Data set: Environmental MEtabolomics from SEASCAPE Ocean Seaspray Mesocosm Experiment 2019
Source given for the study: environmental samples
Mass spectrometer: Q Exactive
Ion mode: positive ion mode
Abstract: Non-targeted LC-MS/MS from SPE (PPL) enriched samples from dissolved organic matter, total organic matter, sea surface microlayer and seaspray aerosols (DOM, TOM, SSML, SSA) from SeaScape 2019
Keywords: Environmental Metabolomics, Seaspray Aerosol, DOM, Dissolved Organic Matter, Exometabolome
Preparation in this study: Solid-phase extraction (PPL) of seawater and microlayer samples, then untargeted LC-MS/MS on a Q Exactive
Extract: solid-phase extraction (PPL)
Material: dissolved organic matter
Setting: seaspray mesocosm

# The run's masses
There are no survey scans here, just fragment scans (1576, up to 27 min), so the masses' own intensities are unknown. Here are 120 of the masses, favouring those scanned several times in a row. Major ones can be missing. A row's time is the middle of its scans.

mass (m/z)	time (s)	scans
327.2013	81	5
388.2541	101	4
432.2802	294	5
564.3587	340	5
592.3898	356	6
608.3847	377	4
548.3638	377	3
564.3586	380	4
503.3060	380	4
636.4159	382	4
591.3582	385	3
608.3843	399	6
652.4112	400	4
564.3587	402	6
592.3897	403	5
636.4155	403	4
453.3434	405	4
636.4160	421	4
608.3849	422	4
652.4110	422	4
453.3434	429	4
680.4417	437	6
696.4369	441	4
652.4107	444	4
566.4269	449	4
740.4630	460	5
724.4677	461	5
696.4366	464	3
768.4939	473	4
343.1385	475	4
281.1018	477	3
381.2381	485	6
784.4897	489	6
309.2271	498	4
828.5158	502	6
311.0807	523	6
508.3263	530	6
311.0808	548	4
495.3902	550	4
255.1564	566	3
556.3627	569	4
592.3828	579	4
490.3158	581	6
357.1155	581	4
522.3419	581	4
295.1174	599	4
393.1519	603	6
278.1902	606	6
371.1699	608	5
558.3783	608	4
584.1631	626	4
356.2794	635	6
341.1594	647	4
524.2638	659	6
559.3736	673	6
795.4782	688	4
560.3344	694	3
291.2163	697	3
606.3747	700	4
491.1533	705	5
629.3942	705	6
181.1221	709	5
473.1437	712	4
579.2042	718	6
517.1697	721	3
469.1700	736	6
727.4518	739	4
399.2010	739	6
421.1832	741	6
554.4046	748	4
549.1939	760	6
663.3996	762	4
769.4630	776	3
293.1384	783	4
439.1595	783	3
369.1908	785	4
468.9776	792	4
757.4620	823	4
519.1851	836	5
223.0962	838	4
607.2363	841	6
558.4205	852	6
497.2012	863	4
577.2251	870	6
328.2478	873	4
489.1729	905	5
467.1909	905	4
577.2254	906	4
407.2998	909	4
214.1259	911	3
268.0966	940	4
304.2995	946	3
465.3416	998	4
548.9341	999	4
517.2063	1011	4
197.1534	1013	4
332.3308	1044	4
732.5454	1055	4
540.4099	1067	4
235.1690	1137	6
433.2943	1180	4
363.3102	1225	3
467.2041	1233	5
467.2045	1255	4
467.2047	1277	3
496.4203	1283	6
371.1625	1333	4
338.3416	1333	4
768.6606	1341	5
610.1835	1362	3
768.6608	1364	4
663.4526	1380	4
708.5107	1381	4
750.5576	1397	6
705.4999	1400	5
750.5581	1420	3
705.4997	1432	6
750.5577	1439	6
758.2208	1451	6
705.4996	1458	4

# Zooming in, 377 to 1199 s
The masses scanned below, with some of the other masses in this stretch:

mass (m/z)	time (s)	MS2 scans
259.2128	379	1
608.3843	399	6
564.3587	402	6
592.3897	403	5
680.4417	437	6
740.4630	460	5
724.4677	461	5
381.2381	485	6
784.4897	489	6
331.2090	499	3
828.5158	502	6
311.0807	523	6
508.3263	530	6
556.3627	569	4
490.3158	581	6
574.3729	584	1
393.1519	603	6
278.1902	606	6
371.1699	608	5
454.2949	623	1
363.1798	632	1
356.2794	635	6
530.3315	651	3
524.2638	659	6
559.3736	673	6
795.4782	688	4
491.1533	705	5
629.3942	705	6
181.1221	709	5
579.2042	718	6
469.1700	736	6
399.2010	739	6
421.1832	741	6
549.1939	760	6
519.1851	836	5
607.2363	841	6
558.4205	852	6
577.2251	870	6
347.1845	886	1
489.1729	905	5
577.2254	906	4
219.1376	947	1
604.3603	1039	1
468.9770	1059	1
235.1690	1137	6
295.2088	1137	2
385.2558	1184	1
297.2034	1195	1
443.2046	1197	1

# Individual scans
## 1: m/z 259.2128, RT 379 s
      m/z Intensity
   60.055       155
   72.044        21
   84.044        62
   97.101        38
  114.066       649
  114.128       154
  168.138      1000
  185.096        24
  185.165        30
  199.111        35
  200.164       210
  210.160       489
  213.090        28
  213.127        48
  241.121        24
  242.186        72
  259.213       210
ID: Likely formula C12H26N4O2 ([M+H]+, ion C12H27N4O2+). Estimated probability 0.80. Class: Carboxylic acids and derivatives.
Peak formulas, by exact mass:
- 84.044 = C4H6NO+
- 114.066 = C4H8N3O+
- 114.128 = C7H16N+
- 168.138 = C10H18NO+ (loss of C2H9N3O)
- 200.164 = C11H22NO2+ (loss of CH5N3)
- 210.160 = C11H20N3O+
- 242.186 = C12H24N3O2+ (loss of NH3)
- 259.213 = precursor

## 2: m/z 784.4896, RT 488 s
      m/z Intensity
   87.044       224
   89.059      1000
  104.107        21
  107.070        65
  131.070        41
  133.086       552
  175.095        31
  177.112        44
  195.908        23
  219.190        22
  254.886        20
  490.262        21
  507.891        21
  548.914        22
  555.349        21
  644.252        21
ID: [M+NH4]+ of C34H70O18, probably HO-PEG17-OH, OCCOCCOCCOCCOCCOCCOCCOCCOCCOCCOCCOCCOCCOCCOCCOCCOCCO. Estimated probability 0.86.
Structure candidates for C34H70O18 [M+NH4]+, most likely first:
- HO-PEG17-OH, OCCOCCOCCOCCOCCOCCOCCOCCOCCOCCOCCOCCOCCOCCOCCOCCOCCO: 86%
- something else: 14%
Peak formulas, by exact mass:
- 87.044 = C4H7O2+
- 89.059 = C4H9O2+ from *CCOCCO
- 107.070 = C4H11O3+ from *OCCOCCO
- 131.070 = C6H11O3+
- 133.086 = C6H13O3+ from *CCOCCOCCO
- 177.112 = C8H17O4+ from *CCOCCOCCOCCO

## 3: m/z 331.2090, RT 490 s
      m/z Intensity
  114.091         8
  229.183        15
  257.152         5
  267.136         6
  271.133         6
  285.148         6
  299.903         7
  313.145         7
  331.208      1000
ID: The ion is C15H32NaO6+. Another ion of the same compound would help confirm this.

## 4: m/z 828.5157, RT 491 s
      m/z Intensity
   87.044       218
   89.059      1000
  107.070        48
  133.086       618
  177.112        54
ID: [M+NH4]+ of C36H74O19; best candidate, uncertain: OCCOCCOCCOCCOCCOCCOCCOCCOCCOCCOCCOCCOCCOCCOCCOCCOCCOCCO. Estimated probability 0.70. Class: Organooxygen compounds.
Structure candidates for C36H74O19 [M+NH4]+, most likely first:
- OCCOCCOCCOCCOCCOCCOCCOCCOCCOCCOCCOCCOCCOCCOCCOCCOCCOCCO: 70%
- something else: 30%
Peak formulas, by exact mass:
- 87.044 = C4H7O2+
- 89.059 = C4H9O2+
- 107.070 = C4H11O3+
- 133.086 = C6H13O3+
- 177.112 = C8H17O4+

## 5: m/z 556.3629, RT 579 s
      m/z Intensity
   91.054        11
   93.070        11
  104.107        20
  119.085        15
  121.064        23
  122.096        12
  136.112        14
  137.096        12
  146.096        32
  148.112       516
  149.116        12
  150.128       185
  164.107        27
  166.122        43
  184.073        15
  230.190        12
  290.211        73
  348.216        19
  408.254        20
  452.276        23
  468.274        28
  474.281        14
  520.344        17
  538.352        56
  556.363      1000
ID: Precursor ion composition C33H50NO6+; no structure assigned.
Peak formulas, by exact mass:
- 121.064 = C8H9O+
- 146.096 = C10H12N+
- 148.112 = C10H14N+
- 150.128 = C10H16N+
- 164.107 = C10H14NO+
- 166.122 = C10H16NO+
- 290.211 = C18H28NO2+
- 468.274 = C28H38NO5+ (loss of C5H12O)
- 538.352 = C33H48NO5+ (loss of H2O)
- 556.363 = precursor

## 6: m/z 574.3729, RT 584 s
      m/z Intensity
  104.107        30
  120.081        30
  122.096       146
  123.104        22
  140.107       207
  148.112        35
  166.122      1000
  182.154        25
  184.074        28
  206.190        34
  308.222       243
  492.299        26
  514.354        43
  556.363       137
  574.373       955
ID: Tentative composition C33H52NO7+. Another ion of the same compound would help confirm this. Estimated probability 0.86.
Peak formulas, by exact mass:
- 122.096 = C8H12N+
- 140.107 = C8H14NO+
- 166.122 = C10H16NO+
- 308.222 = C18H30NO3+
- 514.354 = C31H48NO5+ (loss of C2H4O2)
- 556.363 = C33H50NO6+ (loss of H2O)
- 574.373 = precursor

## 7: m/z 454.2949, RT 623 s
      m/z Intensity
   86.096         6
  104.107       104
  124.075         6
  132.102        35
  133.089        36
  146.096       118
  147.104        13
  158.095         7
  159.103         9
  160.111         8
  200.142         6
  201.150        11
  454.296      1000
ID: Formula only (level 4): C28H39NO4, [M+H]+.
Peak formulas, by exact mass:
- 86.096 = C5H12N+
- 104.107 = C5H14NO+
- 124.075 = C7H10NO+
- 132.102 = C6H14NO2+
- 146.096 = C10H12N+
- 147.104 = C10H13N+•
- 454.296 = precursor

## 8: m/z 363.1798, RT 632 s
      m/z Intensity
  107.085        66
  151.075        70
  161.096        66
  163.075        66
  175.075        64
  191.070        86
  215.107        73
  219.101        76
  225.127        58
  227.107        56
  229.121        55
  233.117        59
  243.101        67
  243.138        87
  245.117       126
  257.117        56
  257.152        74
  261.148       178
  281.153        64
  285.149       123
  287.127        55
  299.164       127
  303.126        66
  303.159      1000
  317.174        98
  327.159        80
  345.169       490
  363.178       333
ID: Likely formula C20H26O6 ([M+H]+, ion C20H27O6+). Estimated probability 0.91.
Peak formulas, by exact mass:
- 107.085 = C8H11+
- 151.075 = C9H11O2+
- 161.096 = C11H13O+
- 163.075 = C10H11O2+
- 175.075 = C11H11O2+
- 191.070 = C11H11O3+
- 215.107 = C14H15O2+
- 219.101 = C13H15O3+
- 225.127 = C16H17O+
- 227.107 = C15H15O2+
- 229.121 = C15H17O2+
- 233.117 = C14H17O3+
- 243.101 = C15H15O3+
- 243.138 = C16H19O2+
- 245.117 = C15H17O3+
- 257.117 = C16H17O3+
- 257.152 = C17H21O2+
- 261.148 = C16H21O3+
- 281.153 = C19H21O2+
- 285.149 = C18H21O3+ (loss of C2H6O3)
- 287.127 = C17H19O4+ (loss of C3H8O2)
- 299.164 = C19H23O3+ (loss of CH2O2 + H2O)
- 303.159 = C18H23O4+ (loss of C2H4O2)
- 317.174 = C19H25O4+ (loss of CH2O2)
- 327.159 = C20H23O4+ (loss of 2 H2O)
- 345.169 = C20H25O5+ (loss of H2O)
- 363.178 = precursor

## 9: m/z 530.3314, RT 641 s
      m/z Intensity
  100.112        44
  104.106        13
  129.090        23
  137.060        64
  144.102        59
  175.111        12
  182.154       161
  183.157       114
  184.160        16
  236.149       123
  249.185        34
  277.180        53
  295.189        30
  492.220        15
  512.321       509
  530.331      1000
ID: Best formula C27H47NO9 as [M+H]+; not identified further.
Peak formulas, by exact mass:
- 100.112 = C6H14N+
- 129.090 = C7H13O2+
- 137.060 = C8H9O2+
- 144.102 = C7H14NO2+
- 182.154 = C11H20NO+
- 236.149 = C10H22NO5+
- 249.185 = C16H25O2+
- 277.180 = C17H25O3+
- 295.189 = C17H27O4+
- 512.321 = C27H46NO8+ (loss of H2O)
- 530.331 = precursor

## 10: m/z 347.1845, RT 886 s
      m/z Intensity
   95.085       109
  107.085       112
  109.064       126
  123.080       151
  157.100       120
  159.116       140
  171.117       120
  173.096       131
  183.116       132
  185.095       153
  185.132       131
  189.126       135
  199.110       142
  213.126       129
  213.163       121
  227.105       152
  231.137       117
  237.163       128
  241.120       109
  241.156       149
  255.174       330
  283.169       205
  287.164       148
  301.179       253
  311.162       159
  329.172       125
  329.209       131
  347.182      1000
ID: Losses from the precursor: CH2O2 to 301.179, C2H4O2 to 287.164, CH2O2 + H2O to 283.169, C6H10O5 to 185.132. By mass alone: 171.117 C13H15+, 109.064 C7H9O+, 107.085 C8H11+, 95.085 C7H11+. No confident formula. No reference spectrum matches.

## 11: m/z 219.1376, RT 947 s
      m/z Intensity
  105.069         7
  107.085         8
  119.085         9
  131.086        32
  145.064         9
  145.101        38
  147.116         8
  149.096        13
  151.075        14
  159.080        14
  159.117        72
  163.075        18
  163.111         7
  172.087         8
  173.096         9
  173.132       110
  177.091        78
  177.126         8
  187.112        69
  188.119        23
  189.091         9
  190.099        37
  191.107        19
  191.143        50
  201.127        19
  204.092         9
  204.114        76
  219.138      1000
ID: The ion is C14H19O2+. This scan alone may not settle the call. Estimated probability 0.98.
Peak formulas, by exact mass:
- 105.069 = C8H9+
- 107.085 = C8H11+
- 119.085 = C9H11+
- 131.086 = C10H11+ (loss of C4H8O2)
- 145.064 = C10H9O+ (loss of C4H10O)
- 145.101 = C11H13+ (loss of C3H6O2)
- 147.116 = C11H15+ (loss of C3H4O2)
- 149.096 = C10H13O+ (loss of C4H6O)
- 151.075 = C9H11O2+ (loss of C5H8)
- 159.080 = C11H11O+ (loss of C3H8O)
- 159.117 = C12H15+ (loss of C2H4O2)
- 163.075 = C10H11O2+ (loss of C4H8)
- 163.111 = C11H15O+ (loss of C3H4O)
- 173.096 = C12H13O+ (loss of C2H6O)
- 173.132 = C13H17+ (loss of CH2O2)
- 177.091 = C11H13O2+ (loss of C3H6)
- 187.112 = C13H15O+ (loss of CH4O)
- 188.119 = C13H16O+•
- 189.091 = C12H13O2+ (loss of C2H6)
- 190.099 = C12H14O2+•
- 191.107 = C12H15O2+ (loss of C2H4)
- 191.143 = C13H19O+ (loss of CO)
- 201.127 = C14H17O+ (loss of H2O)
- 204.114 = C13H16O2+•
- 219.138 = precursor

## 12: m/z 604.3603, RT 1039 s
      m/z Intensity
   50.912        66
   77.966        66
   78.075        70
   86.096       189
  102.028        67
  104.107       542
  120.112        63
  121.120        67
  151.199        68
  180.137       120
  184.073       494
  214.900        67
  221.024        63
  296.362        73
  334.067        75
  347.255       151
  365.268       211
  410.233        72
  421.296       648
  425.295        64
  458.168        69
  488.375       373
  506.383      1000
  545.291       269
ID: Tentative composition C30H55NO9P+. Estimated probability 0.79.
Peak formulas, by exact mass:
- 86.096 = C5H12N+
- 104.107 = C5H14NO+
- 184.073 = C5H15NO4P+
- 334.067 = C12H17NO8P+
- 365.268 = C22H37O4+
- 421.296 = C28H39NO2+•
- 506.383 = C30H52NO5+ (loss of H3PO4)

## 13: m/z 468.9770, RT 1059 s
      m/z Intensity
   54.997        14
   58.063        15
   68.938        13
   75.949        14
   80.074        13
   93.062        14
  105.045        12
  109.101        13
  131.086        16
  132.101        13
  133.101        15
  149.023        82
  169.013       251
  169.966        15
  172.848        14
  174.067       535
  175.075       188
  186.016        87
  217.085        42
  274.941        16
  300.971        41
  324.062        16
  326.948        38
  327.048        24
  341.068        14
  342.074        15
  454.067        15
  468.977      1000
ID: No confident formula. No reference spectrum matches.

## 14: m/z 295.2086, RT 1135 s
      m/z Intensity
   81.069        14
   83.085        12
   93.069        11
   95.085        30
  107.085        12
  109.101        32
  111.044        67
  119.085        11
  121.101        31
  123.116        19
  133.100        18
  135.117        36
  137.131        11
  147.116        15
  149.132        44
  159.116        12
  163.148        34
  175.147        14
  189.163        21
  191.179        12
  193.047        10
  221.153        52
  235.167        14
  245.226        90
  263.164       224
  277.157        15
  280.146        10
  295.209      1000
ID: By mass alone: 163.148 C12H19+, 149.132 C11H17+, 147.116 C11H15+, 135.117 C10H15+, 121.101 C9H13+, 119.085 C9H11+, 109.101 C8H13+, 107.085 C8H11+, 95.085 C7H11+. No confident formula. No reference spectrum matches.

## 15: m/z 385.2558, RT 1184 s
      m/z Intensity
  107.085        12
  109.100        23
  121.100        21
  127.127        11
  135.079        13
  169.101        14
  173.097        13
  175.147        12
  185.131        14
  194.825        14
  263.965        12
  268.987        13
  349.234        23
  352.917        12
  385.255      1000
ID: Tentative composition C19H38NaO6+. Estimated probability 0.61.
Peak formulas, by exact mass:
- 107.085 = C8H11+
- 109.100 = C8H13+
- 121.100 = C9H13+
- 135.079 = C9H11O+
- 169.101 = C13H13+
- 185.131 = C14H17+
- 385.255 = precursor

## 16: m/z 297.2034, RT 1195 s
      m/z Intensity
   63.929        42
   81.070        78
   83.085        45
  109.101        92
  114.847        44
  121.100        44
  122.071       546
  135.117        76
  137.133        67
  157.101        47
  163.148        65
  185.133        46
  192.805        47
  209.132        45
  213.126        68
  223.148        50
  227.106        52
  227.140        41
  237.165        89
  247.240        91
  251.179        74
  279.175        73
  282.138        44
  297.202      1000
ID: By mass alone: 122.071 C6H8N3+, 83.085 C6H11+, 81.070 C6H9+. No confident formula. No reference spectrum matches.

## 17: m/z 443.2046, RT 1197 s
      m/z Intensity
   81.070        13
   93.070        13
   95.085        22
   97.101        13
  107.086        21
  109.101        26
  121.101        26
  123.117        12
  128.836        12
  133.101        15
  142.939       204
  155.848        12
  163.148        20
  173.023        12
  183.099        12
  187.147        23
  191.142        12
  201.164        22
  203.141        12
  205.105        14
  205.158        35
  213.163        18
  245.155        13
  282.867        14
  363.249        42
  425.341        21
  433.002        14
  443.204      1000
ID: Losses from the precursor: SO3 to 363.249. By mass alone: 163.148 C12H19+, 133.101 C10H13+, 123.117 C9H15+, 121.101 C9H13+, 109.101 C8H13+, 107.086 C8H11+, 97.101 C7H13+, 95.085 C7H11+, 93.070 C7H9+, 81.070 C6H9+. No confident formula. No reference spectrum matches.

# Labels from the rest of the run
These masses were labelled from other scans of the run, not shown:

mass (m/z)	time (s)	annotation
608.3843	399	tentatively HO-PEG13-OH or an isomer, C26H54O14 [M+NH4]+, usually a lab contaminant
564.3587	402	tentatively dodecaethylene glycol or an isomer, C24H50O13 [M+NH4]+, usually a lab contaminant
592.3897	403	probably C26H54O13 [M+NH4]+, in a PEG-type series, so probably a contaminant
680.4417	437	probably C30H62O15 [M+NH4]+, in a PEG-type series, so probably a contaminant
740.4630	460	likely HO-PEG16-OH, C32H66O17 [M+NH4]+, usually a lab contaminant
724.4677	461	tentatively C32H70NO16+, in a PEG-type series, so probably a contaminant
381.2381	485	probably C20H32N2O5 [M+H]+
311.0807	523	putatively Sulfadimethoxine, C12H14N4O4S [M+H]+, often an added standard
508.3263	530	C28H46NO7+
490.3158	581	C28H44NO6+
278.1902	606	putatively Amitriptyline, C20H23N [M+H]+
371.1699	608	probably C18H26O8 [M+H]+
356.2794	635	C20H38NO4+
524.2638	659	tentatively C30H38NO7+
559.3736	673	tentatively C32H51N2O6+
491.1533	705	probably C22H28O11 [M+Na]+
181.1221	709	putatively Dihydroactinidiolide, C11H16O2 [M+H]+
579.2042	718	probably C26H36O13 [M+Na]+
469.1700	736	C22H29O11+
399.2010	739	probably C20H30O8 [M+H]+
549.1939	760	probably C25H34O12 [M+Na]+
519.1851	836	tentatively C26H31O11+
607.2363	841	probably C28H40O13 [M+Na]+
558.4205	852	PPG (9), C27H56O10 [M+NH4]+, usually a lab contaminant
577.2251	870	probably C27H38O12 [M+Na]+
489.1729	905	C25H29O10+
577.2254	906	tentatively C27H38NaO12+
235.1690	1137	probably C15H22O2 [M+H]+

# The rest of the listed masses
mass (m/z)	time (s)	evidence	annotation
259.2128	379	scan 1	probably C12H26N4O2 [M+H]+
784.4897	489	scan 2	likely HO-PEG17-OH, C34H70O18 [M+NH4]+, usually a lab contaminant
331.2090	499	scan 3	probably C15H32NaO6+
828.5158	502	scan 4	tentatively OCCOCCOCCOCCOCCOCCOCCOCCOCCOCCOCCOCCOCCOCCOCCOCCOCCOCCO, C36H74O19 [M+NH4]+, usually a lab contaminant
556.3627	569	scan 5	C33H50NO6+
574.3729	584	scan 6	tentatively C33H52NO7+
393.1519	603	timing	probably [M+Na]+ of the molecule that gives 371.1699 (C18H26O8)
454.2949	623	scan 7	probably C28H39NO4 [M+H]+
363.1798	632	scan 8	probably C20H26O6 [M+H]+
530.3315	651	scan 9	probably C27H47NO9 [M+H]+
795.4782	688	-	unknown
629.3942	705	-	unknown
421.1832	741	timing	probably [M+Na]+ of the molecule that gives 399.2010 (C20H30O8)
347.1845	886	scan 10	unknown
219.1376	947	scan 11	probably C14H19O2+
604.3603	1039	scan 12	tentatively C30H55NO9P+
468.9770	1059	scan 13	unknown
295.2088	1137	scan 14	unknown
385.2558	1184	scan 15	tentatively C19H38NaO6+
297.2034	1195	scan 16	unknown
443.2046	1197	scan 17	unknown

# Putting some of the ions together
- At 608 s, 2 masses probably come from one molecule, C18H26O8: 371.1699 [M+H]+ and 393.1519 [M+Na]+.
- At 739 s, 2 masses probably come from one molecule, C20H30O8: 399.2010 [M+H]+ and 421.1832 [M+Na]+.